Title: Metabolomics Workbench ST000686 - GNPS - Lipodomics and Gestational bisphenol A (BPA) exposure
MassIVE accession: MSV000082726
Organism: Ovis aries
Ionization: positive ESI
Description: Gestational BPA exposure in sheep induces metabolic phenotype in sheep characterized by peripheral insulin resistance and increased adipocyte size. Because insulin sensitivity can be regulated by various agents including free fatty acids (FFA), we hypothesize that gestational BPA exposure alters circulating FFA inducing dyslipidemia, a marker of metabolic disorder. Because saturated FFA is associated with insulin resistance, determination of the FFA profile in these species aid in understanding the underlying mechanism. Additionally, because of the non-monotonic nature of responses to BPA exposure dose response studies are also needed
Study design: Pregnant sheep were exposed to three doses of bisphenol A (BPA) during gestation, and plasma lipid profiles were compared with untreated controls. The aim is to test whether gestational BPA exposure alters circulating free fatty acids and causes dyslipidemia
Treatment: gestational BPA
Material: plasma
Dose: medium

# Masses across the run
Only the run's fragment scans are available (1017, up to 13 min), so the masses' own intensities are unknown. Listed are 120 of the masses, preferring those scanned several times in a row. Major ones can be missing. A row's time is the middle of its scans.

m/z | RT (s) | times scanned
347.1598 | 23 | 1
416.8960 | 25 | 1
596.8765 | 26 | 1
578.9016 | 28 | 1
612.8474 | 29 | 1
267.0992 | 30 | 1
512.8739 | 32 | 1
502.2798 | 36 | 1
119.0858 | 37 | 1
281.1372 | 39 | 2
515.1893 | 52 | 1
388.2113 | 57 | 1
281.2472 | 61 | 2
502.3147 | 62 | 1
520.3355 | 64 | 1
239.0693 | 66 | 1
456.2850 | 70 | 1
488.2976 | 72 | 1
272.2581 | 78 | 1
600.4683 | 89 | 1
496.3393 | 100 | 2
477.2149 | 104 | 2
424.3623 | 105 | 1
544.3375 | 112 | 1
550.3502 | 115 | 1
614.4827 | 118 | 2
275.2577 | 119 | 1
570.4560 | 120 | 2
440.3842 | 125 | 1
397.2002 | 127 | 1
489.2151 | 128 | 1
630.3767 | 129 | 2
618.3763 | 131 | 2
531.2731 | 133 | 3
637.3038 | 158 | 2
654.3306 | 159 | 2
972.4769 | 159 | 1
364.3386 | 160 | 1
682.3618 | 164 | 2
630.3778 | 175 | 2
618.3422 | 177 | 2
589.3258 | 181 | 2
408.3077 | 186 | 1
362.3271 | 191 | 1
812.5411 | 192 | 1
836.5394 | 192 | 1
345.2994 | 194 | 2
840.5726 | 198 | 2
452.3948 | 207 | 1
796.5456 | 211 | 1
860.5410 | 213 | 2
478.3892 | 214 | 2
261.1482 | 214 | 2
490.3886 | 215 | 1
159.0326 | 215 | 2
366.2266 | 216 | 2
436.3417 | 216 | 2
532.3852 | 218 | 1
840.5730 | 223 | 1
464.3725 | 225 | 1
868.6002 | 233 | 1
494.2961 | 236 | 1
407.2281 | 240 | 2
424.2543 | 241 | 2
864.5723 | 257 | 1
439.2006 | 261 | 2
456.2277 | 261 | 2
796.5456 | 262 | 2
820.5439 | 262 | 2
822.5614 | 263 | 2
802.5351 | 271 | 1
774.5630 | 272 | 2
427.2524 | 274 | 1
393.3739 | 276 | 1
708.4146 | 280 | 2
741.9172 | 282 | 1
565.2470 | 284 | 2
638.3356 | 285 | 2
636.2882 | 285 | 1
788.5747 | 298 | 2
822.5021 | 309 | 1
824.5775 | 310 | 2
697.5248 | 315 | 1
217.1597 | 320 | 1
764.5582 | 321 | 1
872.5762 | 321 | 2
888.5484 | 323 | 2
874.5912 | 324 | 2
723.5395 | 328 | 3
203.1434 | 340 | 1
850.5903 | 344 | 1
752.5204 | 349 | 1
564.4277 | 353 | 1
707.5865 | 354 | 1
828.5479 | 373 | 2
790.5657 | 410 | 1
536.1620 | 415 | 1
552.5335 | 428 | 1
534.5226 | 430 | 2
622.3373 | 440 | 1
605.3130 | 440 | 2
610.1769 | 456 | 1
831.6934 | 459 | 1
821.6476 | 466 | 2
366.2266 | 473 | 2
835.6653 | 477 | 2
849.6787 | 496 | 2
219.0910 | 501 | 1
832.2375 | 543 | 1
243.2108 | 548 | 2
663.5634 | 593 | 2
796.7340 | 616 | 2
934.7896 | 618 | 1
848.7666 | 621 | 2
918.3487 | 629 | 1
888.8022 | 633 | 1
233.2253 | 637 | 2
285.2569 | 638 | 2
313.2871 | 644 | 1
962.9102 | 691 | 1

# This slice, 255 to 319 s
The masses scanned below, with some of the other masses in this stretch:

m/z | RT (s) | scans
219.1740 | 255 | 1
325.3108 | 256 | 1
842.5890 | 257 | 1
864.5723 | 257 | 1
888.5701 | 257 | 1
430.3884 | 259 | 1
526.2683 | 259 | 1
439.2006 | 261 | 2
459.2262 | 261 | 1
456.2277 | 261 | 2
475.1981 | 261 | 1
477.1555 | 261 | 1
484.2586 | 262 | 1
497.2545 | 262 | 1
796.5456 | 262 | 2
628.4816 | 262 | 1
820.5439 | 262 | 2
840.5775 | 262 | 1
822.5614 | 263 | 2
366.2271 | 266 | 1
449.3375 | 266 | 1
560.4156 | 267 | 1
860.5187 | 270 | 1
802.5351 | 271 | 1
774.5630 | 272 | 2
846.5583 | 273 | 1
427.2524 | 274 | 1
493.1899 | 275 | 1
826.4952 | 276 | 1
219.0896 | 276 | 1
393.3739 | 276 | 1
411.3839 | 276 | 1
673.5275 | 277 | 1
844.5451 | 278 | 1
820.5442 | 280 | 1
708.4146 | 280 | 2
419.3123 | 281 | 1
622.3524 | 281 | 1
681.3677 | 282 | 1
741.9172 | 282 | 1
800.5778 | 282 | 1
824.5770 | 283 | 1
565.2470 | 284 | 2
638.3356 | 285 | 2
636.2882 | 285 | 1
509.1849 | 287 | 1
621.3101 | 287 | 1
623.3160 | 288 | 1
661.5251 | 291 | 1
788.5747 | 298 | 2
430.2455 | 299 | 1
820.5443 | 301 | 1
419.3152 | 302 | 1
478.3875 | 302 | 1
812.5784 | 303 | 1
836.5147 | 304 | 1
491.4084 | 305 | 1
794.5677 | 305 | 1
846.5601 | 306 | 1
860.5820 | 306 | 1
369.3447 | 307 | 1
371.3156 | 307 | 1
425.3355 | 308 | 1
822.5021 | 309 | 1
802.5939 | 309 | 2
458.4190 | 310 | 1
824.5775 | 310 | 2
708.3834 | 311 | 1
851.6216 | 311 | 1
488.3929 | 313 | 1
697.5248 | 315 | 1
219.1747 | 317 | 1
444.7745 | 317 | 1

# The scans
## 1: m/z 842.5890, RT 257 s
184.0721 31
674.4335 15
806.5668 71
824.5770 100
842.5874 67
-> Probably PC 38:4;O2, C46H84NO10P, as [M+H]+. Another ion of the same compound would help confirm this.
Assigned peaks:
- 842.5874: C46H85NO10P+ precursor
- 824.5770: C46H83NO9P+ (H2O lost)
- 806.5668: C46H81NO8P+ (2 H2O lost)
- 674.4335: C35H65NO9P+
- 184.0721: C5H15NO4P+

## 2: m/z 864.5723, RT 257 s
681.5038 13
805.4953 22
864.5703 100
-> Elutes with scan 1, and together they fit one molecule, C46H84NO10P, as [M+H]+ there and [M+Na]+ here. The ion is then C46H84NNaO10P+.
Assigned peaks:
- 864.5703: C46H84NNaO10P+ precursor
- 805.4953: C43H75NaO10P+ (C3H9N lost)

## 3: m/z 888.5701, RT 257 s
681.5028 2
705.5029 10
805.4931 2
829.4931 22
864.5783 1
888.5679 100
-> Ion C48H84NNaO10P+, likely [M+Na]+ of C48H84NO10P; structure open. Likely class: Glycerophospholipids.
Possible structures for C48H84NO10P [M+Na]+ (probability):
- CCC=CCC(O)C=CC=CCCCCCCCC(=O)OCC(COP(=O)([O-])OCC[N+](C)(C)C)OC(=O)CCCCCCCCCCc1oc(CCCCC)c(C)c1C: 0.11
- CCC=CCC(O)C=CC=CCCCCCCCC(=O)OC(COC(=O)CCCCCCCCCCc1oc(CCCCC)c(C)c1C)COP(=O)([O-])OCC[N+](C)(C)C: 0.07
- CCCCCCCCC=CCC=CC=CC(O)CCCC(=O)OCC(COP(=O)([O-])OCC[N+](C)(C)C)OC(=O)CCCCCCCCc1oc(CCCCC)c(C)c1C: 0.06
- CCCCCCCCC=CCC=CC=CC(O)CCCC(=O)OC(COC(=O)CCCCCCCCc1oc(CCCCC)c(C)c1C)COP(=O)([O-])OCC[N+](C)(C)C: 0.06
- CCCCCCCCC=CCC=CC=CC(O)CCCC(=O)OC(COC(=O)CCCCCCCCCCc1oc(CCC)c(C)c1C)COP(=O)([O-])OCC[N+](C)(C)C: 0.06
- something else: 0.64
Assigned peaks:
- 888.5679: C48H84NNaO10P+ precursor
- 829.4931: C45H75NaO10P+ (C3H9N lost)
- 805.4931: C43H75NaO10P+ (C5H9N lost)

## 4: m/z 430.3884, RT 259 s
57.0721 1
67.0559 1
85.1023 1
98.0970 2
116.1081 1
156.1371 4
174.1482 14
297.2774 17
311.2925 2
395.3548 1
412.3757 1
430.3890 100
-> Ion C25H52NO4+, likely [M+H]+ of C25H51NO4; structure open. Likely class: Fatty Acyls.
Possible structures for C25H51NO4 [M+H]+ (probability):
- CCCCCCCCCCCCCCCC(=O)OC(C)CN(CC(C)O)CC(C)O (in silico): 0.13
- something else: 0.87
Assigned peaks:
- 430.3890: C25H52NO4+ precursor
- 412.3757: C25H50NO3+ (H2O lost)
- 311.2925: C20H39O2+
- 297.2774: C19H37O2+
- 174.1482: C9H20NO2+
- 156.1371: C9H18NO+
- 98.0970: C6H12N+

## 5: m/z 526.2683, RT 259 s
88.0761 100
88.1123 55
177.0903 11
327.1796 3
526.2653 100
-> Fragments with one fitting formula: 88.1123 C5H14N+, 88.0761 C4H10NO+.

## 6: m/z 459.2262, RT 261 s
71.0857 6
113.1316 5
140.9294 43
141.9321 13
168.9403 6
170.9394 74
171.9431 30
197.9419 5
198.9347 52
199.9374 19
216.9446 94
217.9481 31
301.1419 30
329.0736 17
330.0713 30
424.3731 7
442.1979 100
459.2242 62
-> Neutral losses: NH3 to 442.1979. Fragments with one fitting formula: 113.1316 C8H17+, 71.0857 C5H11+.

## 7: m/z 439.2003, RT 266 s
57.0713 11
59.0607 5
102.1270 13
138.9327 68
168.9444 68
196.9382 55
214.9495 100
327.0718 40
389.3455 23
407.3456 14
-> Fragments with one fitting formula: 102.1270 C6H16N+, 59.0607 C2H7N2+.

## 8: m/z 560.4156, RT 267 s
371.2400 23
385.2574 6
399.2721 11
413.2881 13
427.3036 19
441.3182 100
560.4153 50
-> Tentative formulas, best first: C30H58NO8+, score 0.44.

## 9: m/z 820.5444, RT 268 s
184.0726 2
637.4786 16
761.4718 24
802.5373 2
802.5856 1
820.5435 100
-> Ion C44H80NNaO9P+, likely [M+Na]+ of C44H80NO9P; structure open. Likely class: Glycerophospholipids.
Assigned peaks:
- 820.5435: C44H80NNaO9P+ precursor
- 802.5373: C44H78NNaO8P+ (H2O lost)
- 761.4718: C41H71NaO9P+ (C3H9N lost)

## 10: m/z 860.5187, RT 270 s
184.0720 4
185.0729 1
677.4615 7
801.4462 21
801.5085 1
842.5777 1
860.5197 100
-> Probably PC 38:6;O, C46H80NO9P, as [M+K]+. Another ion of the same compound would help confirm this.
Assigned peaks:
- 860.5197: C46H80KNO9P+ precursor
- 801.4462: C43H71KO9P+ (C3H9N lost)

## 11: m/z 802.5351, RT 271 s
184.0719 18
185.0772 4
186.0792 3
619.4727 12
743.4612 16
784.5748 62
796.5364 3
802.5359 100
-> Best ion formula, uncertain: C44H78NNaO8P+. Another ion of the same compound would help confirm this.

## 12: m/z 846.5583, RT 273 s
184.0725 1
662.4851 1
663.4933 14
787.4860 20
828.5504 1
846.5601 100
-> [M+Na]+ of PC 38:5;O, C46H82NO9P.
Assigned peaks:
- 846.5601: C46H82NNaO9P+ precursor
- 828.5504: C46H80NNaO8P+ (H2O lost)
- 787.4860: C43H73NaO9P+ (C3H9N lost)

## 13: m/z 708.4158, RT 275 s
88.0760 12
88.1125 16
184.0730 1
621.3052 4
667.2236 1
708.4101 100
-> Fragments with one fitting formula: 88.1125 C5H14N+, 88.0760 C4H10NO+.

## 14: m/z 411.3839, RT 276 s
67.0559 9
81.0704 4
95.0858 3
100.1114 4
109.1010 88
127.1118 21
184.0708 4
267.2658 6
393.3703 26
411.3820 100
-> Composition C26H51O3+; not identified further. Likely class: Fatty Acyls.
Assigned peaks:
- 411.3820: C26H51O3+ precursor
- 393.3703: C26H49O2+ (H2O lost)
- 267.2658: C18H35O+
- 127.1118: C8H15O+
- 109.1010: C8H13+
- 81.0704: C6H9+

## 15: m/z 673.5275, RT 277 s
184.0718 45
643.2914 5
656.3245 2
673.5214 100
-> Level 3: SM 32:2;O2 | C37H73N2O6P | [M+H]+.
Assigned peaks:
- 673.5214: C37H74N2O6P+ precursor
- 184.0718: C5H15NO4P+

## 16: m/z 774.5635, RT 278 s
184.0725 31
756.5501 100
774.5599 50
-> Probably PC 34:2;O, C42H80NO9P, as [M+H]+.
Assigned peaks:
- 774.5599: C42H81NO9P+ precursor
- 756.5501: C42H79NO8P+ (H2O lost)
- 184.0725: C5H15NO4P+

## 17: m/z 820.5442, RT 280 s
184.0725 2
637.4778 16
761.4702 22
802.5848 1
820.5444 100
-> Ion C44H80NNaO9P+, likely [M+Na]+ of C44H80NO9P; structure open. Likely class: Glycerophospholipids.
Assigned peaks:
- 820.5444: C44H80NNaO9P+ precursor
- 761.4702: C41H71NaO9P+ (C3H9N lost)

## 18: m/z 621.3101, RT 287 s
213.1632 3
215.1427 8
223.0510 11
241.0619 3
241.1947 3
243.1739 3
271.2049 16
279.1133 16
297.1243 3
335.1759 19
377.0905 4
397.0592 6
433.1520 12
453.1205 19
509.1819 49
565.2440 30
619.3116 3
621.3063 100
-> Ion C33H51O7P2+, likely [M+H]+ of C33H50O7P2; structure open. Likely class: Benzene and substituted derivatives.
Assigned peaks:
- 621.3063: C33H51O7P2+ precursor
- 565.2440: C29H43O7P2+ (C4H8 lost)
- 509.1819: C25H35O7P2+
- 453.1205: C21H27O7P2+
- 433.1520: C19H31O7P2+
- 397.0592: C17H19O7P2+
- 377.0905: C15H23O7P2+
- 297.1243: C15H22O4P+
- 279.1133: C15H20O3P+
- 271.2049: C19H27O+
- 243.1739: C17H23O+
- 241.1947: C18H25+
- 241.0619: C11H14O4P+
- 223.0510: C11H12O3P+
- 215.1427: C15H19O+
- 213.1632: C16H21+

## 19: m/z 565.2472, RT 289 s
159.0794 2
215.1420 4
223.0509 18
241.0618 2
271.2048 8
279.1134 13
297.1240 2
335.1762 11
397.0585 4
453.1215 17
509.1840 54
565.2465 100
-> Best ion formula, uncertain: C29H43O7P2+.
Assigned peaks:
- 565.2465: C29H43O7P2+ precursor
- 509.1840: C25H35O7P2+ (C4H8 lost)
- 453.1215: C21H27O7P2+
- 397.0585: C17H19O7P2+
- 279.1134: C15H20O3P+
- 271.2048: C19H27O+
- 241.0618: C11H14O4P+
- 223.0509: C11H12O3P+
- 215.1420: C15H19O+

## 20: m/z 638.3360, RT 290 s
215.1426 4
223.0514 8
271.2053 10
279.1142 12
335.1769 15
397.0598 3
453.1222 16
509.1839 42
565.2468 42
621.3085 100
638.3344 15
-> Appears at about the same time as scan 18, and together they fit one molecule, C33H50O7P2, as [M+H]+ there and [M+NH4]+ here. So this ion is probably C33H54NO7P2+.
Possible structures for C33H50O7P2 [M+NH4]+ (probability):
- CC(C)(C)c1ccc(OP2OCC3(CO2)COP(=O)(Oc2ccc(C(C)(C)C)cc2C(C)(C)C)OC3)c(C(C)(C)C)c1: 0.39
- something else: 0.61
Assigned peaks:
- 638.3344: C33H54NO7P2+ precursor
- 621.3085: C33H51O7P2+ (NH3 lost)
- 565.2468: C29H43O7P2+ (C4H11N lost)
- 509.1839: C25H35O7P2+
- 453.1222: C21H27O7P2+
- 271.2053: C19H27O+
- 223.0514: C11H12O3P+

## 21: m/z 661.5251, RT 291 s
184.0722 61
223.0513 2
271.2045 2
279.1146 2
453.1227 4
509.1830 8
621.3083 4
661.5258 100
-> [M+H]+ of SM 31:1;O2, C36H73N2O6P (rule-based lipid annotation). Only the total of carbons and double bonds is known.
Assigned peaks:
- 661.5258: C36H74N2O6P+ precursor
- 184.0722: C5H15NO4P+

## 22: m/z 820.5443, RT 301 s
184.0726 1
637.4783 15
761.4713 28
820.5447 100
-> Ion C44H80NNaO9P+, likely [M+Na]+ of C44H80NO9P; structure open. Likely class: Glycerophospholipids.
Assigned peaks:
- 820.5447: C44H80NNaO9P+ precursor
- 761.4713: C41H71NaO9P+ (C3H9N lost)

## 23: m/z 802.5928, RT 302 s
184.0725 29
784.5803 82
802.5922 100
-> Tentatively the lipid PC 36:2;O (C44H84NO9P, [M+H]+).
Assigned peaks:
- 802.5922: C44H85NO9P+ precursor
- 784.5803: C44H83NO8P+ (H2O lost)
- 184.0725: C5H15NO4P+

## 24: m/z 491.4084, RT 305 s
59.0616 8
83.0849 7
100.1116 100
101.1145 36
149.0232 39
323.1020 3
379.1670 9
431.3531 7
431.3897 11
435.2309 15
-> Fragments with one fitting formula: 100.1116 C6H14N+, 83.0849 C6H11+.

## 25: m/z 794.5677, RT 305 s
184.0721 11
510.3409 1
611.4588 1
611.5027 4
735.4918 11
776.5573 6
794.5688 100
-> Ion C45H81NO8P+, likely [M+H]+ of C45H80NO8P; structure open.
Assigned peaks:
- 794.5688: C45H81NO8P+ precursor
- 776.5573: C45H79NO7P+ (H2O lost)
- 735.4918: C42H72O8P+ (C3H9N lost)
- 611.4588: C32H68O8P+
- 184.0721: C5H15NO4P+

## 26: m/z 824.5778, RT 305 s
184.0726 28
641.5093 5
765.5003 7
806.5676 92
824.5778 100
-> Comes out with scan 23, and the two masses fit one molecule, C44H84NO9P, as [M+H]+ there and [M+Na]+ here. Without that clue: Tentatively the lipid PC 38:5;O (C46H82NO9P, [M+H]+).
Assigned peaks:
- 824.5778: C46H83NO9P+ precursor
- 806.5676: C46H81NO8P+ (H2O lost)
- 765.5003: C43H74O9P+ (C3H9N lost)
- 184.0726: C5H15NO4P+

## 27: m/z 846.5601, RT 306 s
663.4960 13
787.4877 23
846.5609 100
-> Elutes with scan 23, and the two masses fit one molecule, C44H84NO9P, as [M+H]+ there and [M+2Na-H]+ here. Going by this scan only: [M+Na]+ of PC 38:5;O, C46H82NO9P.
Assigned peaks:
- 846.5609: C46H82NNaO9P+ precursor
- 787.4877: C43H73NaO9P+ (C3H9N lost)

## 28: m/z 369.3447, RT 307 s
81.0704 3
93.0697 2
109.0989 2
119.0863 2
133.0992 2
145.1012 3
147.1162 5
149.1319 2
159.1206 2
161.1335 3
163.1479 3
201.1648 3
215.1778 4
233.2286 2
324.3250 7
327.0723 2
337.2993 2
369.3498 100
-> Fragments with one fitting formula: 163.1479 C12H19+, 149.1319 C11H17+, 147.1162 C11H15+, 145.1012 C11H13+, 119.0863 C9H11+, 93.0697 C7H9+, 81.0704 C6H9+. Tentative formulas, best first: C22H45N2O2+, score 0.10.

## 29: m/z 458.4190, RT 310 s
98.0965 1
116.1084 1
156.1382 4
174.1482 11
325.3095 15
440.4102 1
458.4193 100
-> Ion C27H56NO4+, likely [M+H]+ of C27H55NO4; structure open. Likely class: Fatty Acyls.
Possible structures for C27H55NO4 [M+H]+ (probability):
- CCCCCCCCCCCCCCCCCC(=O)OC(C)CN(CC(C)O)CC(C)O (in silico): 0.10
- something else: 0.90
Assigned peaks:
- 458.4193: C27H56NO4+ precursor
- 440.4102: C27H54NO3+ (H2O lost)
- 325.3095: C21H41O2+
- 174.1482: C9H20NO2+
- 156.1382: C9H18NO+
- 98.0965: C6H12N+

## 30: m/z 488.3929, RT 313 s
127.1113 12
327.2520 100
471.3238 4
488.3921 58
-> Best ion formula, uncertain: C27H54NO6+.
Assigned peaks:
- 488.3921: C27H54NO6+ precursor
- 327.2520: C19H35O4+
- 127.1113: C8H15O+

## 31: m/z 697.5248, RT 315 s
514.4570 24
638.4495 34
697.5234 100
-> [M+Na]+ of SM 32:1;O2, C37H75N2O6P.
Assigned peaks:
- 697.5234: C37H75N2NaO6P+ precursor
- 638.4495: C34H66NNaO6P+ (C3H9N lost)

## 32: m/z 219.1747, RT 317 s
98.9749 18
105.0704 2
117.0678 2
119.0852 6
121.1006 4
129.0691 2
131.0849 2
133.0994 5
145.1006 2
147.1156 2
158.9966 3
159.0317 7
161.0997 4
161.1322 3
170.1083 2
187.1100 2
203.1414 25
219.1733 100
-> Composition C15H23O+; not identified further.
Assigned peaks:
- 219.1733: C15H23O+ precursor
- 203.1414: C14H19O+ (CH4 lost)
- 161.1322: C12H17+ (C3H6O lost)
- 147.1156: C11H15+ (C4H8O lost)
- 145.1006: C11H13+ (C4H10O lost)
- 131.0849: C10H11+ (C5H12O lost)
- 121.1006: C9H13+ (C6H10O lost)
- 119.0852: C9H11+
- 105.0704: C8H9+

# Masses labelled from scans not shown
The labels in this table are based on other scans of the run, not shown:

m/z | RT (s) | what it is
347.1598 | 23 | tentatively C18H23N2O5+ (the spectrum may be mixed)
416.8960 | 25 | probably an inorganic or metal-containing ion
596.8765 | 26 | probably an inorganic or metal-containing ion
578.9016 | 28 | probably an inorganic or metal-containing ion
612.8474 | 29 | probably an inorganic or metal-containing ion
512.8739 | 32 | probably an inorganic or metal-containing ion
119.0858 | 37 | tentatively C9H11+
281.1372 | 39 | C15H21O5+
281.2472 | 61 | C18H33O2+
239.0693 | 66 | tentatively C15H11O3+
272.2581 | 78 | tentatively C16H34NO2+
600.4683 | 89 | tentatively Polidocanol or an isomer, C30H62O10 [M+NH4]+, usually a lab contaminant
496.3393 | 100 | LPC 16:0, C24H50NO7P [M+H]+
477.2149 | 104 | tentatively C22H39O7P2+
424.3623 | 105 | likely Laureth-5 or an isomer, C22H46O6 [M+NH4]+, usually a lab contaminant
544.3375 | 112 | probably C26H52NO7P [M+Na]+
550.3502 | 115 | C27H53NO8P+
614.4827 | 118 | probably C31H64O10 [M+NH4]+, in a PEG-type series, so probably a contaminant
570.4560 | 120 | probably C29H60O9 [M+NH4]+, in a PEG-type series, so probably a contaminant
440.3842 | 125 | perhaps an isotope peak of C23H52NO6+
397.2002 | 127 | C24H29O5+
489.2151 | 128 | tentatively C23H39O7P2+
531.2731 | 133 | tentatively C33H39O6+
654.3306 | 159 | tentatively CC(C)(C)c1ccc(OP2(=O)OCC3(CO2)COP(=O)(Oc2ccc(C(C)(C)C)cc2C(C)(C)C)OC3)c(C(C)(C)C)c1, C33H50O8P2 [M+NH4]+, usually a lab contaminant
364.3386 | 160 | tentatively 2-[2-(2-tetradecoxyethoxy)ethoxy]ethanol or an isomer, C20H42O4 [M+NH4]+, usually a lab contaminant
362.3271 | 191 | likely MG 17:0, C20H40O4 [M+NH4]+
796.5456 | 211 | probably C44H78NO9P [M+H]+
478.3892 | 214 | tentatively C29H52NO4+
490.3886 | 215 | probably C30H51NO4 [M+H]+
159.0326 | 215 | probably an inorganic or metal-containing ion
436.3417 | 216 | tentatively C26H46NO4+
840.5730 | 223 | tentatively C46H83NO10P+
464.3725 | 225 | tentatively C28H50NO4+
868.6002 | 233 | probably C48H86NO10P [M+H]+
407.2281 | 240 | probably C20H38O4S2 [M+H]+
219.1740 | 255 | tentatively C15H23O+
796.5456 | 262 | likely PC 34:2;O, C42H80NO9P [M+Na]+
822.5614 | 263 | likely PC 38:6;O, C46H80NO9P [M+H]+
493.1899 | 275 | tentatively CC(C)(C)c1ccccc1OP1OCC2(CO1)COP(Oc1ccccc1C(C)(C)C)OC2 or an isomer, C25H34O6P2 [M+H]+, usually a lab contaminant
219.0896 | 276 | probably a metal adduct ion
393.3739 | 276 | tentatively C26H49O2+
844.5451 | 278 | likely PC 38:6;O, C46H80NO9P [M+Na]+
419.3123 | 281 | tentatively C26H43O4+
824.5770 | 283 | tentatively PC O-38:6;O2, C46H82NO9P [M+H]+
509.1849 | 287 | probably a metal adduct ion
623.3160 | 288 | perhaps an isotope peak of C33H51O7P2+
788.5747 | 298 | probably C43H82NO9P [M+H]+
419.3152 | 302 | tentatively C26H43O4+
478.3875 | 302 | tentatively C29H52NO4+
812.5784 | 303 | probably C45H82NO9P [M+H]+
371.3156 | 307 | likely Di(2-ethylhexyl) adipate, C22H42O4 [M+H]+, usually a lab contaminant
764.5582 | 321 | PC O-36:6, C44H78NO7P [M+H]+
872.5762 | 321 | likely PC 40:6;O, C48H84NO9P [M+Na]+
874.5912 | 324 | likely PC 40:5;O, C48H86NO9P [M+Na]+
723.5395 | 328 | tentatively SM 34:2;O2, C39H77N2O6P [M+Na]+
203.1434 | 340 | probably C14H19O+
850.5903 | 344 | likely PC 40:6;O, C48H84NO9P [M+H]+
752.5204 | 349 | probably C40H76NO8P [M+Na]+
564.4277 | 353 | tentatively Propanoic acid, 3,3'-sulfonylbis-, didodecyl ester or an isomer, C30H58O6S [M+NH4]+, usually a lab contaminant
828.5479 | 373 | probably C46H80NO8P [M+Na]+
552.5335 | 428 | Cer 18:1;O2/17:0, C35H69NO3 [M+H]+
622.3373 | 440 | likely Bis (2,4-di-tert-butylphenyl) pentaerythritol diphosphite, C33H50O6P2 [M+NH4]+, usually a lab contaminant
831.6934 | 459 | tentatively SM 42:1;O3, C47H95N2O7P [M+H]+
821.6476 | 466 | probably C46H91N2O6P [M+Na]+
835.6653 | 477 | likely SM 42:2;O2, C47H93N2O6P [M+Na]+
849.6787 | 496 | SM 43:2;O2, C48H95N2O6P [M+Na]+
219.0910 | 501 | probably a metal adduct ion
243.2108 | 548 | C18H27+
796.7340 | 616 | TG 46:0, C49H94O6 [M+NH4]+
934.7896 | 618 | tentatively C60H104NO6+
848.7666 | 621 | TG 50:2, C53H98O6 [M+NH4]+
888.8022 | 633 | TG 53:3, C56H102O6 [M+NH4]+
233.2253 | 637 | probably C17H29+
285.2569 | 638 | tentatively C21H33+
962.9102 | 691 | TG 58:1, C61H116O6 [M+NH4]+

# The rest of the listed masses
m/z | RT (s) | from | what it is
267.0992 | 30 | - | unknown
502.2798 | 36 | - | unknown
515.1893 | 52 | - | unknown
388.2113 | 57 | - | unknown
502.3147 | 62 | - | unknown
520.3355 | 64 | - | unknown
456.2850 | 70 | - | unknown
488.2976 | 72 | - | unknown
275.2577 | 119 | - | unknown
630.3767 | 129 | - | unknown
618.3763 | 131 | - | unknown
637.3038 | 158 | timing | probably [M+H]+ of the molecule that gives 654.3306 (C33H50O8P2), usually a lab contaminant
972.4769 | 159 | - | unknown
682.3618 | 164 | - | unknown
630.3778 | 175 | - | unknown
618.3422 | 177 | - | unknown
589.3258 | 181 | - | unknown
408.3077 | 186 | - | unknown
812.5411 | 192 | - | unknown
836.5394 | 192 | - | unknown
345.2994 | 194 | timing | probably [M+H]+ of the molecule that gives 362.3271 (likely MG 17:0)
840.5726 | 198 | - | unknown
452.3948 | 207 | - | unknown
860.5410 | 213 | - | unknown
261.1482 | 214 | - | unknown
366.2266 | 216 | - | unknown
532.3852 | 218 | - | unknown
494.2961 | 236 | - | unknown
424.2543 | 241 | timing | probably [M+NH4]+ of the molecule that gives 407.2281 (C20H38O4S2)
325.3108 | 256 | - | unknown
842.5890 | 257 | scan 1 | likely PC 38:4;O2, C46H84NO10P [M+H]+
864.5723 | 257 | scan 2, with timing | probably [M+Na]+ of the molecule that gives 842.5890 (likely PC 38:4;O2)
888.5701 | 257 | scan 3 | probably C48H84NO10P [M+Na]+
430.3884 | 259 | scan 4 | probably C25H51NO4 [M+H]+
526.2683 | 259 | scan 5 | unknown
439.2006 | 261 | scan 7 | unknown
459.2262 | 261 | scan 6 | unknown
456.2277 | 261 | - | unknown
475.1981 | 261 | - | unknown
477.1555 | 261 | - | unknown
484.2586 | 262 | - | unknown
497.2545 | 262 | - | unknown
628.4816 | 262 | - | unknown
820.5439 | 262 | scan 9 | probably C44H80NO9P [M+Na]+
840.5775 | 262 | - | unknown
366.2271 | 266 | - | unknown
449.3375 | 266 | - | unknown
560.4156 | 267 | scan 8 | unknown
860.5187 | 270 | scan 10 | likely PC 38:6;O, C46H80NO9P [M+K]+
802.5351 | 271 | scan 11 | tentatively C44H78NNaO8P+
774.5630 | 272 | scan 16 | likely PC 34:2;O, C42H80NO9P [M+H]+
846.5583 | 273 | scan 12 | PC 38:5;O, C46H82NO9P [M+Na]+
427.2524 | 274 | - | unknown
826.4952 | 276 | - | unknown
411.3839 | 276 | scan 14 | C26H51O3+
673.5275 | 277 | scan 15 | SM 32:2;O2, C37H73N2O6P [M+H]+
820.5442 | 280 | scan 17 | probably C44H80NO9P [M+Na]+
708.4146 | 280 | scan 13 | unknown
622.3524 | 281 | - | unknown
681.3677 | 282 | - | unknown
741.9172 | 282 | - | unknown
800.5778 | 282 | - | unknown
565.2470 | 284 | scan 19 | tentatively C29H43O7P2+
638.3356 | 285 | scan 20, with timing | probably [M+NH4]+ of the molecule that gives 621.3101 (C33H50O7P2)
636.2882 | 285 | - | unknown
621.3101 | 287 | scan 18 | probably C33H50O7P2 [M+H]+
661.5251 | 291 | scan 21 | SM 31:1;O2, C36H73N2O6P [M+H]+
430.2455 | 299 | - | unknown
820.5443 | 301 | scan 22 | probably C44H80NO9P [M+Na]+
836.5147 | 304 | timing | probably [M+K]+ of the molecule that gives 820.5443 (C44H80NO9P)
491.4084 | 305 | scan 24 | unknown
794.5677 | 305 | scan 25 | probably C45H80NO8P [M+H]+
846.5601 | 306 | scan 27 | PC 38:5;O, C46H82NO9P [M+Na]+
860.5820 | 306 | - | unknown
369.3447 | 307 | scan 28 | unknown
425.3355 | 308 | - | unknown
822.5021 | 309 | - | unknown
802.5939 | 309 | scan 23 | tentatively PC 36:2;O, C44H84NO9P [M+H]+
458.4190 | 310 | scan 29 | probably C27H55NO4 [M+H]+
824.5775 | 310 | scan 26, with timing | probably [M+H]+ of the molecule that gives 846.5601 (PC 38:5;O)
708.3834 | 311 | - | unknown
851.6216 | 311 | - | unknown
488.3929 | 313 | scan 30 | tentatively C27H54NO6+
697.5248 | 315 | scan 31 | SM 32:1;O2, C37H75N2O6P [M+Na]+
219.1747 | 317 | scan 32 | C15H23O+
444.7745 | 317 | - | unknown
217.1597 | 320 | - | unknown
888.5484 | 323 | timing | probably [M+K]+ of the molecule that gives 872.5762 (likely PC 40:6;O)
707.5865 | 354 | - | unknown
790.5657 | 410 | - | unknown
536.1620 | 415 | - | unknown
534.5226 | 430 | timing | probably [M+H-H2O]+ of the molecule that gives 552.5335 (Cer 18:1;O2/17:0)
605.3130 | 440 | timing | probably [M+H]+ of the molecule that gives 622.3373 (C33H50O6P2), usually a lab contaminant
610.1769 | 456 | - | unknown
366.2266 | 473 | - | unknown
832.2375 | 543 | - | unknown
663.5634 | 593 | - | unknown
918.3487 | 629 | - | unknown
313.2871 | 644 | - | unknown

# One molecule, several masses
- At 159 s, 2 masses probably come from one molecule, tentatively CC(C)(C)c1ccc(OP2(=O)OCC3(CO2)COP(=O)(Oc2ccc(C(C)(C)C)cc2C(C)(C)C)OC3)c(C(C)(C)C)c1 (C33H50O8P2), usually a lab contaminant: 654.3306 [M+NH4]+ and 637.3038 [M+H]+.
- At 191 s, 2 masses probably come from one molecule, likely MG 17:0 (C20H40O4): 362.3271 [M+NH4]+ and 345.2994 [M+H]+.
- At 240 s, 2 masses probably come from one molecule, C20H38O4S2: 407.2281 [M+H]+ and 424.2543 [M+NH4]+.
- At 257 s, 2 masses probably come from one molecule, likely PC 38:4;O2 (C46H84NO10P): 842.5890 [M+H]+ and 864.5723 [M+Na]+.
- At 287 s, 2 masses probably come from one molecule, C33H50O7P2: 621.3101 [M+H]+ and 638.3356 [M+NH4]+.
- At 301 s, 2 masses probably come from one molecule, C44H80NO9P: 820.5443 [M+Na]+ and 836.5147 [M+K]+.
- At 306 s, 2 masses probably come from one molecule, PC 38:5;O (C46H82NO9P): 846.5601 [M+Na]+ and 824.5775 [M+H]+.
- At 321 s, 2 masses probably come from one molecule, likely PC 40:6;O (C48H84NO9P): 872.5762 [M+Na]+ and 888.5484 [M+K]+.
- At 428 s, 2 masses probably come from one molecule, Cer 18:1;O2/17:0 (C35H69NO3): 552.5335 [M+H]+ and 534.5226 [M+H-H2O]+.
- At 440 s, 2 masses probably come from one molecule, likely Bis (2,4-di-tert-butylphenyl) pentaerythritol diphosphite (C33H50O6P2), usually a lab contaminant: 622.3373 [M+NH4]+ and 605.3130 [M+H]+.